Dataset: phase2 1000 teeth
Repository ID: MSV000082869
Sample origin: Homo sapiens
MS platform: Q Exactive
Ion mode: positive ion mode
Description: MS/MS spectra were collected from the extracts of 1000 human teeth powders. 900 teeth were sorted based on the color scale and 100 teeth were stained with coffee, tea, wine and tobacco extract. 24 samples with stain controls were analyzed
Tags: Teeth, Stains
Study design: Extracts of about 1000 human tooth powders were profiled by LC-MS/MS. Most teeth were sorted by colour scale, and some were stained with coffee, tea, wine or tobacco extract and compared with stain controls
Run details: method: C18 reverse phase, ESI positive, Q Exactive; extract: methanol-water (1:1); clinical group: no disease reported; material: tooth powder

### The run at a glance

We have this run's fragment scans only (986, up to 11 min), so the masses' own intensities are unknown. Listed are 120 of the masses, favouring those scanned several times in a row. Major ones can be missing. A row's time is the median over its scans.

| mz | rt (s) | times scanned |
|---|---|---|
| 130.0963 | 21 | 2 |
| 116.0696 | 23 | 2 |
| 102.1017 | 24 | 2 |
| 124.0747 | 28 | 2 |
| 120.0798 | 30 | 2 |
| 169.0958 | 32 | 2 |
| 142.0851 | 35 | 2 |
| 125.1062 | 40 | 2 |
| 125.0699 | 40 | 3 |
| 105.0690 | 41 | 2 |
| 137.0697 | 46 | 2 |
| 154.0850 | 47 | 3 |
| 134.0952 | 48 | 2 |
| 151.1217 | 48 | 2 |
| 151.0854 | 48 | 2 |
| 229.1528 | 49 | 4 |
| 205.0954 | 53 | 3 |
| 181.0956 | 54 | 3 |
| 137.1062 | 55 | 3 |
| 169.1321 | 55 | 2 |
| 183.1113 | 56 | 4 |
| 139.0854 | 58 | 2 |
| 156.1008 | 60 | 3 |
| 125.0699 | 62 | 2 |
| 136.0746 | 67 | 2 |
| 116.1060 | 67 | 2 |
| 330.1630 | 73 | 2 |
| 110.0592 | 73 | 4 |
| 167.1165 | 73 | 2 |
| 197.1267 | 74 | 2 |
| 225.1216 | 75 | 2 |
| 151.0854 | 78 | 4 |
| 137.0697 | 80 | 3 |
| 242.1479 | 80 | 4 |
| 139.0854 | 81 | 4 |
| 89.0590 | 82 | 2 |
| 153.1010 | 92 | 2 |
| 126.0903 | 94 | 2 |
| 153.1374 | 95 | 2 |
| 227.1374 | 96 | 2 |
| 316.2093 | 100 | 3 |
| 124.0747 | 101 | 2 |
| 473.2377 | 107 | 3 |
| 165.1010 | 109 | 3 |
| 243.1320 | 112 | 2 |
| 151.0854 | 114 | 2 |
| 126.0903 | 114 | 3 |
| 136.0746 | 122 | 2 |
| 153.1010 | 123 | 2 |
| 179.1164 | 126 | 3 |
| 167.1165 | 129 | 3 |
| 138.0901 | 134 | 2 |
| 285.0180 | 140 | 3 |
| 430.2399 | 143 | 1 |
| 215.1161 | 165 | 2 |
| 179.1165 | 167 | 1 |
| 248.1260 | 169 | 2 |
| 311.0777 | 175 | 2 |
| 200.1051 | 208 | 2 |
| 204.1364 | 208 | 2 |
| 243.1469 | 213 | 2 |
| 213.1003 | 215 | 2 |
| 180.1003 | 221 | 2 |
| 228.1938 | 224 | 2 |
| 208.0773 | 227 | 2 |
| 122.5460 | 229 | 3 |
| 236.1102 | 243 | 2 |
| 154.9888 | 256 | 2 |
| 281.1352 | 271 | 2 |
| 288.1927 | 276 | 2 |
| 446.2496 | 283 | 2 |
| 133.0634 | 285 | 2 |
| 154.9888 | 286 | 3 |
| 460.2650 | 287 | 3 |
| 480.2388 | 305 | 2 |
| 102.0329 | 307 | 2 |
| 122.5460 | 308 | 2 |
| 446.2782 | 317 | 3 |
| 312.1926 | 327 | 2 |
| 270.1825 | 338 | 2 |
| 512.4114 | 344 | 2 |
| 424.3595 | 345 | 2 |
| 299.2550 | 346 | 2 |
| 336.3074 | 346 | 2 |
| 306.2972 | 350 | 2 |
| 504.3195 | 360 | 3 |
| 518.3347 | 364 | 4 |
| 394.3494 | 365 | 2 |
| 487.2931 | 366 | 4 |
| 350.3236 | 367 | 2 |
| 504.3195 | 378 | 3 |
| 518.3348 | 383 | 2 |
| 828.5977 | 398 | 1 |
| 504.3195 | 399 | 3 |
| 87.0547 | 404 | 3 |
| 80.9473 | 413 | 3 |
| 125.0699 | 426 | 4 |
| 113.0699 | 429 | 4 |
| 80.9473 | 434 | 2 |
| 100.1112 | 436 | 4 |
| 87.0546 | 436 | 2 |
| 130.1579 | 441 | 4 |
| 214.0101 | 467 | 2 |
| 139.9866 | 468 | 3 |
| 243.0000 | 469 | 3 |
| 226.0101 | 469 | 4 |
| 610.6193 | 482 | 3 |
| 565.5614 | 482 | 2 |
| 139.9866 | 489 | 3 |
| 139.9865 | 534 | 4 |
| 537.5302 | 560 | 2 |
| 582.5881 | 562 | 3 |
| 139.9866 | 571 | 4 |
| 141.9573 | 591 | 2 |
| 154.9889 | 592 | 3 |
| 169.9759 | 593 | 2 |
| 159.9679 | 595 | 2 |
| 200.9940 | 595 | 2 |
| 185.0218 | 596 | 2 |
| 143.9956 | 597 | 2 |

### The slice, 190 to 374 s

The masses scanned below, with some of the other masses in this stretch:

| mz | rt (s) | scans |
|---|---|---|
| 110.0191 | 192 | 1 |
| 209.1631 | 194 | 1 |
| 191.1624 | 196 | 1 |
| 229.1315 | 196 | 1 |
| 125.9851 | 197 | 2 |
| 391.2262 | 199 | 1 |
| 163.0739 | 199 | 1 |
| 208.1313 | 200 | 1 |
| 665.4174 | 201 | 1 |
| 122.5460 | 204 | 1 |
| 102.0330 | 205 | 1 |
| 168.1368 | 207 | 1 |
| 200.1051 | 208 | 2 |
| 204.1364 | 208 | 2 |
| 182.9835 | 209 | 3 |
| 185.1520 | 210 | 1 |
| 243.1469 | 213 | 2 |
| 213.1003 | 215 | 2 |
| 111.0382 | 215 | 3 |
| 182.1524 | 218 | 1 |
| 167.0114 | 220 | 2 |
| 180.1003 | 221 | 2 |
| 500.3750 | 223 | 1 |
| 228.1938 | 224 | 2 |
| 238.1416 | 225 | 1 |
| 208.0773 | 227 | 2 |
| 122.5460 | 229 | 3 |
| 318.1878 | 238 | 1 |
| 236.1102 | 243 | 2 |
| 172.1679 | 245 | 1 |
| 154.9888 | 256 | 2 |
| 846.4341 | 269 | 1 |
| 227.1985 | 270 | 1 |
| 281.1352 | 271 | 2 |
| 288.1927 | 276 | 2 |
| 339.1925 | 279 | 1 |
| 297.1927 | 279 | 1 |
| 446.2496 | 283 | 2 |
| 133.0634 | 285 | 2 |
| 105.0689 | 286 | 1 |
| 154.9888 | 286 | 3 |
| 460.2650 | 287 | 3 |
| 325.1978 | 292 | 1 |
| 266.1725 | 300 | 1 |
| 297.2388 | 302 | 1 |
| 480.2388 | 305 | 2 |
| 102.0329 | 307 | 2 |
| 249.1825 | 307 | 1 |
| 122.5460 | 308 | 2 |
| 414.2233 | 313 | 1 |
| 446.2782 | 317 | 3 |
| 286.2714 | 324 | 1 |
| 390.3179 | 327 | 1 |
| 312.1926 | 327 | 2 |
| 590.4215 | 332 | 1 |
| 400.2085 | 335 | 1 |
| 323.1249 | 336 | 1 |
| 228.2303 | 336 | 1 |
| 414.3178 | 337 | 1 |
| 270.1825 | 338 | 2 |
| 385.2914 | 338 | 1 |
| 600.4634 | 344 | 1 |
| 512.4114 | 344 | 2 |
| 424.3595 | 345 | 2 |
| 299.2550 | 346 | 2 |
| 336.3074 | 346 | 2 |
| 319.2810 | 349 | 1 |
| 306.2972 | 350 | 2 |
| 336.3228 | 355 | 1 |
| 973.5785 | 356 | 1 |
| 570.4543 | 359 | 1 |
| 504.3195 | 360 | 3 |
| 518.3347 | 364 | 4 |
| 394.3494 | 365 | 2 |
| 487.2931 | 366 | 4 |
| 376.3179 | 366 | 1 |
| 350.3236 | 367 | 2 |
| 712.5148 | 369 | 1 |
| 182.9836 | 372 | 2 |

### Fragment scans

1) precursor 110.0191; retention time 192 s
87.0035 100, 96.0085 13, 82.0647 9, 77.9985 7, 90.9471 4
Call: Likely inorganic or metal-containing ion. A better scan would help confirm this. Confidence 0.90.

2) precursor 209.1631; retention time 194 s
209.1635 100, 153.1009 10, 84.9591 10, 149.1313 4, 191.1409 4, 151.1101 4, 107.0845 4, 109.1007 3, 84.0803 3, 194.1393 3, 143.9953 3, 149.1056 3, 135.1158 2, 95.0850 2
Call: Tentative composition C12H21N2O+. Confidence 0.63.
Possible structures for C12H20N2O [M+H]+ (probability): 2-(1-adamantyl)acetohydrazide, NNC(=O)CC12CC3CC(CC(C3)C1)C2, p=0.14; not listed, p=0.86
Peak assignments: 84.0803 = C5H10N+; 95.0850 = C7H11+; 107.0845 = C8H11+; 109.1007 = C8H13+; 135.1158 = C10H15+ (C2H6N2O lost); 149.1056 = C9H13N2+ (C3H8O lost); 149.1313 = C11H17+ (CH4N2O lost); 151.1101 = C10H15O+ (C2H6N2 lost); 153.1009 = C8H13N2O+ (C4H8 lost); 194.1393 = C11H18N2O+•; 209.1635 = precursor

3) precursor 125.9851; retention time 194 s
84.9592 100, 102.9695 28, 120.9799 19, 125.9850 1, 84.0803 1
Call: Likely calcium adduct ion: CaC3H4NO2+. Confidence 0.65.

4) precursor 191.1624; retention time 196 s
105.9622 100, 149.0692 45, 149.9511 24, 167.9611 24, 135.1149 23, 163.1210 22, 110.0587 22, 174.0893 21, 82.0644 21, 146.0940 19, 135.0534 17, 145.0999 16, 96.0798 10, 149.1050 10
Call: Tentative composition C10H23O3+. This spectrum alone may not be enough to confirm it.

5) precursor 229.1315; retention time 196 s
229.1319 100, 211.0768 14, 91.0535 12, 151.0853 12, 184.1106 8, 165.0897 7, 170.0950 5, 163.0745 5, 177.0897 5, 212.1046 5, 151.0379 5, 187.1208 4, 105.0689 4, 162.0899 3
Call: Tentative composition C14H17N2O+. Confidence 0.81.
Peak assignments: 91.0535 = C7H7+; 105.0689 = C8H9+; 151.0853 = C8H11N2O+ (C6H6 lost); 162.0899 = C10H12NO+ (C4H5N lost); 170.0950 = C12H12N+ (C2H5NO lost); 184.1106 = C13H14N+ (CH3NO lost); 187.1208 = C12H15N2+ (C2H2O lost); 212.1046 = C14H14NO+ (NH3 lost); 229.1319 = precursor

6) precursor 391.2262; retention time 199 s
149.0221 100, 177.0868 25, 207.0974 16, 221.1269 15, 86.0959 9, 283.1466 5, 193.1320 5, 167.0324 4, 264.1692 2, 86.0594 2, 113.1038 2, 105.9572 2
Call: Likely Hexa(methoxymethyl)melamine, COCN(COC)c1nc(N(COC)COC)nc(N(COC)COC)n1 (C15H30N6O6, [M+H]+). Confidence 0.76. Class: Organonitrogen compounds.
Possible structures for C15H30N6O6 [M+H]+ (probability): Hexa(methoxymethyl)melamine, COCN(COC)c1nc(N(COC)COC)nc(N(COC)COC)n1, p=0.76; not listed, p=0.24
Peak assignments: 86.0959 = C5H12N+; 149.0221 = C8H5O3+; 167.0324 = C8H7O4+; 177.0868 = C7H9N6+; 193.1320 = C11H17N2O+; 207.0974 = C8H11N6O+; 221.1269 = C12H17N2O2+

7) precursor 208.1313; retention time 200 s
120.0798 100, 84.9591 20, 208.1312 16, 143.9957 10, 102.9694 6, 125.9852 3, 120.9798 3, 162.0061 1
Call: Tentative composition C12H18NO2+. Confidence 0.81.
Peak assignments: 120.0798 = C8H10N+ (C4H8O2 lost); 208.1312 = precursor

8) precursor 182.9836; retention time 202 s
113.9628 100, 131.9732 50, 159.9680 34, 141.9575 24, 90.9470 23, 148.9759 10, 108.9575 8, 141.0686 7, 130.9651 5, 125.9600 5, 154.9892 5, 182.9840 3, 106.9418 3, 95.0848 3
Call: Likely inorganic or metal-containing ion. Confidence 0.80.

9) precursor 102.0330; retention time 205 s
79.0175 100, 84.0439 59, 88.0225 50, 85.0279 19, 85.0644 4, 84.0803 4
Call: Unknown.

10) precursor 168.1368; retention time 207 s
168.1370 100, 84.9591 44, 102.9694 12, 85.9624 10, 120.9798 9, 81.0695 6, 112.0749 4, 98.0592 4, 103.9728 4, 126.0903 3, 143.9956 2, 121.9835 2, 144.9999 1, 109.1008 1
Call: The ion is C10H18NO+. A better scan would help confirm this.

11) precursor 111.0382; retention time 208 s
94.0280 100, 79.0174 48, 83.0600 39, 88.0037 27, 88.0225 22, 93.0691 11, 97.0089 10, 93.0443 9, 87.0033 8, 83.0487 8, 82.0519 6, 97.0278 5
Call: No confident match or formula.

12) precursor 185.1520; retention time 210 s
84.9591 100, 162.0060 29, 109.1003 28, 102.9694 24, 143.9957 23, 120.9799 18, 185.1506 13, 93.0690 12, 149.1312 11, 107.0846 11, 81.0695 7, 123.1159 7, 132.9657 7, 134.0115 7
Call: Likely formula C11H20O2 ([M+H]+, ion C11H21O2+). Some main peaks are unassigned, so the spectrum may be mixed.

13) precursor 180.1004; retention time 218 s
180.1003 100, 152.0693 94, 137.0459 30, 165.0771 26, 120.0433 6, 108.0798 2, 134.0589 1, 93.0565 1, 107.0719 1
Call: Tentatively ethyl 4-(methylamino)benzoate, CCOC(=O)c1ccc(NC)cc1 (C10H13NO2, [M+H]+). Confidence 0.54. Class: Benzene and substituted derivatives.
Possible structures for C10H13NO2 [M+H]+ (probability): ethyl 4-(methylamino)benzoate, CCOC(=O)c1ccc(NC)cc1, p=0.54; not listed, p=0.46
Peak assignments: 120.0433 = C7H6NO+ (C3H8O lost); 137.0459 = C7H7NO2+•; 152.0693 = C8H10NO2+ (C2H4 lost); 165.0771 = C9H11NO2+•; 180.1003 = precursor

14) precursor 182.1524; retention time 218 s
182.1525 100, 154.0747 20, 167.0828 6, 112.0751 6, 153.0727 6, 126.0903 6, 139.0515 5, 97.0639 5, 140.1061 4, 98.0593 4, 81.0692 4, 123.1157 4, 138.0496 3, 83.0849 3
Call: Likely formula C11H19NO ([M+H]+, ion C11H20NO+).

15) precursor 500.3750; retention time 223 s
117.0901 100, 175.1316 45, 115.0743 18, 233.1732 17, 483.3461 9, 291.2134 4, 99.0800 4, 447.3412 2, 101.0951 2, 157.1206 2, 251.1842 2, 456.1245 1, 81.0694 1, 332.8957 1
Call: Likely PPG (8), CC(O)COC(C)COC(C)COC(C)COC(C)COC(C)COC(C)COC(C)CO (C24H50O9, [M+NH4]+). Confidence 0.77. Class: Organooxygen compounds.
Possible structures for C24H50O9 [M+NH4]+ (probability): PPG (8), CC(O)COC(C)COC(C)COC(C)COC(C)COC(C)COC(C)COC(C)CO, p=0.77; OCCCOCCCOCCCOCCCOCCCOCCCOCCCOCCCO, p=0.05; CC(O)COC(C)COC(C)COC(C)COCC(C)OCC(C)OCC(C)OCC(C)O, p=0.04; not listed, p=0.14
Peak assignments: 99.0800 = C6H11O+; 115.0743 = C6H11O2+; 117.0901 = C6H13O2+; 175.1316 = C9H19O3+; 233.1732 = C12H25O4+

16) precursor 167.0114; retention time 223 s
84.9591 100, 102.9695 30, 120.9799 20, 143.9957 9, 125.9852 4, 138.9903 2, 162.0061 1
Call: Likely inorganic or metal-containing ion. Confidence 0.80.

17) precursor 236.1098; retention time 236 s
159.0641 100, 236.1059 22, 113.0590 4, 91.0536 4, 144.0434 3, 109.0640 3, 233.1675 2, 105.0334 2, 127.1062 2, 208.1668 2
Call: Likely triacetin, CC(=O)OCC(COC(C)=O)OC(C)=O or a close isomer (C9H14O6, [M+NH4]+). Confidence 0.77.
Possible structures for C9H14O6 [M+NH4]+ (probability): triacetin, CC(=O)OCC(COC(C)=O)OC(C)=O, p=0.39; not listed, p=0.61
Peak assignments: 113.0590 = C6H9O2+; 159.0641 = C7H11O4+ (C2H7NO2 lost)

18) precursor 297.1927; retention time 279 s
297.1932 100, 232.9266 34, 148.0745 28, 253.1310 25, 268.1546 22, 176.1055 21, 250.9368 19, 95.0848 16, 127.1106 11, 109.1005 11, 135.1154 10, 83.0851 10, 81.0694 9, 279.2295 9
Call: Likely formula C19H24N2O ([M+H]+, ion C19H25N2O+). Confidence 0.86. Class: Benzene and substituted derivatives.
Possible structures for C19H24N2O [M+H]+ (probability): [4-(diethylamino)phenyl]-[4-(ethylamino)phenyl]methanone, CCNc1ccc(C(=O)c2ccc(N(CC)CC)cc2)cc1, p=0.11; [4-(diethylamino)phenyl]-[4-(dimethylamino)phenyl]methanone, CCN(CC)c1ccc(C(=O)c2ccc(N(C)C)cc2)cc1, p=0.07; not listed, p=0.82
Peak assignments: 81.0694 = C6H9+; 83.0851 = C6H11+; 95.0848 = C7H11+; 109.1005 = C8H13+; 127.1106 = C8H15O+; 135.1154 = C10H15+; 148.0745 = C9H10NO+; 176.1055 = C11H14NO+; 253.1310 = C16H17N2O+ (C3H8 lost); 268.1546 = C17H20N2O+•; 297.1932 = precursor

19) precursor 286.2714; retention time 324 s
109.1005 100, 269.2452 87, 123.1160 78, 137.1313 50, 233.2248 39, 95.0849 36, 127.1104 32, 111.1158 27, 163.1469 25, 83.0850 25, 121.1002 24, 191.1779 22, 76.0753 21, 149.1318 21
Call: The ion is C17H36NO2+. Confidence 1.00.
Peak assignments: 83.0850 = C6H11+; 95.0849 = C7H11+; 109.1005 = C8H13+; 111.1158 = C8H15+; 121.1002 = C9H13+; 123.1160 = C9H15+; 127.1104 = C8H15O+; 137.1313 = C10H17+; 149.1318 = C11H17+; 191.1779 = C14H23+; 233.2248 = C17H29+ (2 H2O + NH3 lost); 269.2452 = C17H33O2+ (NH3 lost)

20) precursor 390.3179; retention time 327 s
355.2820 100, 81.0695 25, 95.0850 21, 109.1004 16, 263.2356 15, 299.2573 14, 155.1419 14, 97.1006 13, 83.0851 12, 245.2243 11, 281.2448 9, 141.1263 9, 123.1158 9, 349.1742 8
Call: The ion is C21H44NO5+. Confidence 1.00.
Peak assignments: 81.0695 = C6H9+; 83.0851 = C6H11+; 95.0850 = C7H11+; 97.1006 = C7H13+; 109.1004 = C8H13+; 123.1158 = C9H15+; 141.1263 = C9H17O+; 155.1419 = C10H19O+; 245.2243 = C18H29+; 263.2356 = C18H31O+; 281.2448 = C18H33O2+; 299.2573 = C21H33N+•; 355.2820 = C21H39O4+ (H2O + NH3 lost)

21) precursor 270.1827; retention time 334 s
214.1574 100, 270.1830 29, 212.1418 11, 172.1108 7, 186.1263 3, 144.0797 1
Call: Likely formula C18H23NO ([M+H]+, ion C18H24NO+). Confidence 0.88. Class: Indoles and derivatives.
Peak assignments: 172.1108 = C12H14N+ (C6H10O lost); 212.1418 = C15H18N+ (C3H6O lost); 214.1574 = C15H20N+ (C3H4O lost); 270.1830 = precursor

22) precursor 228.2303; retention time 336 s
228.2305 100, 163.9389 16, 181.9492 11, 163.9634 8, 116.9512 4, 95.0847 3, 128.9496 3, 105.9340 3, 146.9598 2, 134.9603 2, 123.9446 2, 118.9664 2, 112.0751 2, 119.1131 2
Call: Likely inorganic or metal-containing ion. Confidence 0.80.

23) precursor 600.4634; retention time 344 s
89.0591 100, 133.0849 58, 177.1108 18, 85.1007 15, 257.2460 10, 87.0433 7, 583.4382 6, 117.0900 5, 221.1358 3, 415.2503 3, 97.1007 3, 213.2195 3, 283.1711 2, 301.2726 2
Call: Likely formula C30H62O10 ([M+NH4]+, ion C30H66NO10+). Confidence 0.97. Class: Organooxygen compounds.
Possible structures for C30H62O10 [M+NH4]+ (probability): CCCCCCCCCCOCC(C)OCC(C)OCCOCCOCCOCCOCCOCCOCCO, p=0.51; Polidocanol, CCCCCCCCCCCCOCCOCCOCCOCCOCCOCCOCCOCCOCCO, p=0.03; not listed, p=0.46
Peak assignments: 85.1007 = C6H13+; 87.0433 = C4H7O2+; 89.0591 = C4H9O2+; 117.0900 = C6H13O2+; 133.0849 = C6H13O3+; 177.1108 = C8H17O4+; 257.2460 = C16H33O2+; 583.4382 = C30H63O10+ (NH3 lost)

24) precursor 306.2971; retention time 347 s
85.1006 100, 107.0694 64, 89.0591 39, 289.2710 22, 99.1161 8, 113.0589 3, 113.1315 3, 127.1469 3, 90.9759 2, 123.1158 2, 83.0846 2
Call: Likely formula C17H36O3 ([M+NH4]+, ion C17H40NO3+). Confidence 0.94. Class: Organooxygen compounds.
Possible structures for C17H36O3 [M+NH4]+ (probability): 2-(2-tridecoxyethoxy)ethanol, CCCCCCCCCCCCCOCCOCCO, p=0.16; 2-[2-(11-methyldodecoxy)ethoxy]ethanol, CC(C)CCCCCCCCCCOCCOCCO, p=0.08; CCC(C)CCCCCCCCCOCCOCCO (in silico), p=0.03; not listed, p=0.73
Peak assignments: 85.1006 = C6H13+; 99.1161 = C7H15+; 107.0694 = C4H11O3+; 289.2710 = C17H37O3+ (NH3 lost)

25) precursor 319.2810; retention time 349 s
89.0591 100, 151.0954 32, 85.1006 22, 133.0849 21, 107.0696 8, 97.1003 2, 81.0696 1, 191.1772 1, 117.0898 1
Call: The ion is C18H39O4+. Confidence 1.00. Class: Organooxygen compounds.
Peak assignments: 85.1006 = C6H13+; 107.0696 = C4H11O3+; 151.0954 = C6H15O4+

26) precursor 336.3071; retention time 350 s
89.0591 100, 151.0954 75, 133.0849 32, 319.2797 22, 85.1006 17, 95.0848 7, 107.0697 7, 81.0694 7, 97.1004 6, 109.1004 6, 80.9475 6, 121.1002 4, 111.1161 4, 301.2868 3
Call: Likely Triethylene Glycol Monododecyl Ether, CCCCCCCCCCCCOCCOCCOCCO or a close isomer (C18H38O4, [M+NH4]+). Confidence 0.71. Class: Organooxygen compounds.
Peak assignments: 81.0694 = C6H9+; 85.1006 = C6H13+; 95.0848 = C7H11+; 97.1004 = C7H13+; 107.0697 = C4H11O3+; 109.1004 = C8H13+; 151.0954 = C6H15O4+

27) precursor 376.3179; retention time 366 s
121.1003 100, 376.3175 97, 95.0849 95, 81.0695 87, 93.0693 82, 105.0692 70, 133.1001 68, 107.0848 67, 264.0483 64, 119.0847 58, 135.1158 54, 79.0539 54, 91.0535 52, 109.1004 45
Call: The ion is C24H42NO2+. Confidence 1.00.
Peak assignments: 79.0539 = C6H7+; 81.0695 = C6H9+; 91.0535 = C7H7+; 93.0693 = C7H9+; 95.0849 = C7H11+; 105.0692 = C8H9+; 107.0848 = C8H11+; 109.1004 = C8H13+; 119.0847 = C9H11+; 121.1003 = C9H13+; 133.1001 = C10H13+; 135.1158 = C10H15+; 376.3175 = precursor

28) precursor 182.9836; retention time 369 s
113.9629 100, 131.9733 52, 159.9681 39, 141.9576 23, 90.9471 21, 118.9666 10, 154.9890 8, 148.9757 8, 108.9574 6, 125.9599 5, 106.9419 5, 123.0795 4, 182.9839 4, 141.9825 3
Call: Likely inorganic or metal-containing ion. Confidence 0.80.

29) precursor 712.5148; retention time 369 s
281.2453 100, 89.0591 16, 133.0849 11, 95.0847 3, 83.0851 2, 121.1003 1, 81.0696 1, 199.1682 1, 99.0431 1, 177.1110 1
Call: Likely formula C36H70O12 ([M+NH4]+, ion C36H74NO12+). Confidence 0.97. Class: Fatty Acyls.
Possible structures for C36H70O12 [M+NH4]+ (probability): CCCCCCC(O)CC=CCCCCCCCC(=O)OCCOCCOCCOCCOCCOCCOCCOCCOCCO (in silico), p=0.07; CCCCCCC=CCCCCCCCC(=O)OCCOCCOCCOCCOCCOCCOCCOCCOCCOCCO (in silico), p=0.03; not listed, p=0.90
Peak assignments: 89.0591 = C4H9O2+; 133.0849 = C6H13O3+; 281.2453 = C18H33O2+

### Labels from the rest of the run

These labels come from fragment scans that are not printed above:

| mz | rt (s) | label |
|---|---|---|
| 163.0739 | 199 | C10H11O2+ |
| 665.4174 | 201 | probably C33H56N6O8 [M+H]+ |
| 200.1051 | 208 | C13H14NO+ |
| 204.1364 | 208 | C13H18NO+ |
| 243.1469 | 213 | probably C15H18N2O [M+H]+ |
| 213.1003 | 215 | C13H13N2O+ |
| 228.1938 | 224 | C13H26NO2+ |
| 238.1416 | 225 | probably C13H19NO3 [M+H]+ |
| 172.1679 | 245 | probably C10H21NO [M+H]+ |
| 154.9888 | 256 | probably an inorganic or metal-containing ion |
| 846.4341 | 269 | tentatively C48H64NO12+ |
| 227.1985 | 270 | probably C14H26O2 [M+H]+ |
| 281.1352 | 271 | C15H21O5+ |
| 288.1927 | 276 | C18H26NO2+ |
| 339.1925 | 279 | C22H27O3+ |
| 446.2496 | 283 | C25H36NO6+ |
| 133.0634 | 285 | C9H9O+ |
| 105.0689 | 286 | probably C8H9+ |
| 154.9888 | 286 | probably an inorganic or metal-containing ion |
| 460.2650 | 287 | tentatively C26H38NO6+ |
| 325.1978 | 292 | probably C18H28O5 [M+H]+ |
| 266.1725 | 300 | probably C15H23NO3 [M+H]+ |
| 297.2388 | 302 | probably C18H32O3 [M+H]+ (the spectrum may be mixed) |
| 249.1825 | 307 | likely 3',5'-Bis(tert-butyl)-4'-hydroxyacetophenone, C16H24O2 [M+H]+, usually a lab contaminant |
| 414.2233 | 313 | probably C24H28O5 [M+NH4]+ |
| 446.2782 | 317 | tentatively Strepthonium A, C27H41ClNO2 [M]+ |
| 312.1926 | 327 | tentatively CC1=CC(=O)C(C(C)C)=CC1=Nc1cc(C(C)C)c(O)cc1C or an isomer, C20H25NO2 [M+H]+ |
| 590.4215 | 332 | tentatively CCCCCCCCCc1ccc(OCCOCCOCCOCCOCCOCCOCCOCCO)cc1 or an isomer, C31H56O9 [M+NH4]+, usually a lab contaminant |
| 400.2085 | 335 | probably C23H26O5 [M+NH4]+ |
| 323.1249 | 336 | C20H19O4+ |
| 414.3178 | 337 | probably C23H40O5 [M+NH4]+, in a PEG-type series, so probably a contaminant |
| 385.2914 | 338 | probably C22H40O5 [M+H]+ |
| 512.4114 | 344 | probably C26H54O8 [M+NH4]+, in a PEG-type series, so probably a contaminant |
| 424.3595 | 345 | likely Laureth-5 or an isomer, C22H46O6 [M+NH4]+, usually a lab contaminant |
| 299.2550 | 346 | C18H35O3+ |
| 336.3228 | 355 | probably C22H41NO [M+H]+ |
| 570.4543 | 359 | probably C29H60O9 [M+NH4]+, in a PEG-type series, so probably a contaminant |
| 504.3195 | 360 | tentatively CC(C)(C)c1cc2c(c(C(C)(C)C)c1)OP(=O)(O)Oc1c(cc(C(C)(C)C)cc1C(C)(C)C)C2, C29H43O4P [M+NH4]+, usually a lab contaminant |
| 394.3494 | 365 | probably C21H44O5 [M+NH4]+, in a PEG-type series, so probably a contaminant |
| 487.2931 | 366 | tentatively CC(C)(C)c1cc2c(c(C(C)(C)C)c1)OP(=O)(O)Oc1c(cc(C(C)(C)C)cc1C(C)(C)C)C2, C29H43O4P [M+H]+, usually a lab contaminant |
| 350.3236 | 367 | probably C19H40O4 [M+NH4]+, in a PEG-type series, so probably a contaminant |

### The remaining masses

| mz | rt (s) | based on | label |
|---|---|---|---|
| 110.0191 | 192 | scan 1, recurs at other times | probably an inorganic or metal-containing ion (perhaps background, or a peak's tail) |
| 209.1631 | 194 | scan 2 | tentatively C12H21N2O+ |
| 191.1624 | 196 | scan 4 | tentatively C10H23O3+ |
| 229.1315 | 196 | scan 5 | tentatively C14H17N2O+ |
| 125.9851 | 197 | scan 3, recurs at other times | probably a calcium adduct ion (perhaps background, or a peak's tail) |
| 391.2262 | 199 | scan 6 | likely Hexa(methoxymethyl)melamine, C15H30N6O6 [M+H]+, usually a lab contaminant |
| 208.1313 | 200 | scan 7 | tentatively C12H18NO2+ |
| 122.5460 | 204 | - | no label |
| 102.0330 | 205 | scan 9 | no label |
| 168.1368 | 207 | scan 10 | probably C10H18NO+ |
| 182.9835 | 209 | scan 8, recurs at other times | probably an inorganic or metal-containing ion (perhaps background, or a peak's tail) |
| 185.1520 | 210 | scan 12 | probably C11H20O2 [M+H]+ (the spectrum may be mixed) |
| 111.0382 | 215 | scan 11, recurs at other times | no label (perhaps background, or a peak's tail) |
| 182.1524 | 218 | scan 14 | probably C11H19NO [M+H]+ |
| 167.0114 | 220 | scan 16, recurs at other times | probably an inorganic or metal-containing ion (perhaps background, or a peak's tail) |
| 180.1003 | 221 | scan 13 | tentatively ethyl 4-(methylamino)benzoate, C10H13NO2 [M+H]+ |
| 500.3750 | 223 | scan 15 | likely PPG (8), C24H50O9 [M+NH4]+, usually a lab contaminant |
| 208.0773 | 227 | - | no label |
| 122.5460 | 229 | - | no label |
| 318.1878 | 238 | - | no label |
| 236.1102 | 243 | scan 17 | likely triacetin or an isomer, C9H14O6 [M+NH4]+ |
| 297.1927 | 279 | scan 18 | probably C19H24N2O [M+H]+ |
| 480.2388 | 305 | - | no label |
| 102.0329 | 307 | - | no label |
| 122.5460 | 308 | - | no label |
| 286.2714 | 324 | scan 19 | C17H36NO2+ |
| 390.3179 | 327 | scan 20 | C21H44NO5+ |
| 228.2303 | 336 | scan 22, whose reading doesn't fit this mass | no label |
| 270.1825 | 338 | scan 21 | probably C18H23NO [M+H]+ |
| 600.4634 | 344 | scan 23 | probably C30H62O10 [M+NH4]+, in a PEG-type series, so probably a contaminant |
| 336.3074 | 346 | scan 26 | likely Triethylene Glycol Monododecyl Ether or an isomer, C18H38O4 [M+NH4]+, usually a lab contaminant |
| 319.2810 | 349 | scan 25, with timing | probably [M+H]+ of the molecule that gives 336.3074 (likely Triethylene Glycol Monododecyl Ether or an isomer), usually a lab contaminant |
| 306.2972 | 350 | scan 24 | probably C17H36O3 [M+NH4]+, in a PEG-type series, so probably a contaminant |
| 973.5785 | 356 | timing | probably [2M+H]+ of the molecule that gives 504.3195 (C29H43O4P), usually a lab contaminant |
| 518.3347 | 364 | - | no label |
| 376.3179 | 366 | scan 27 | C24H42NO2+ |
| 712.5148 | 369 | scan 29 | probably C36H70O12 [M+NH4]+ |
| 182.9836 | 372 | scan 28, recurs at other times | probably an inorganic or metal-containing ion (perhaps background, or a peak's tail) |

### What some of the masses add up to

- At 346 s, 2 masses probably come from one molecule, likely Triethylene Glycol Monododecyl Ether or an isomer (C18H38O4), usually a lab contaminant: 336.3074 [M+NH4]+ and 319.2810 [M+H]+.
- At 360 s, 2 masses probably come from one molecule, tentatively CC(C)(C)c1cc2c(c(C(C)(C)C)c1)OP(=O)(O)Oc1c(cc(C(C)(C)C)cc1C(C)(C)C)C2 (C29H43O4P), usually a lab contaminant: 504.3195 [M+NH4]+ and 973.5785 [2M+H]+.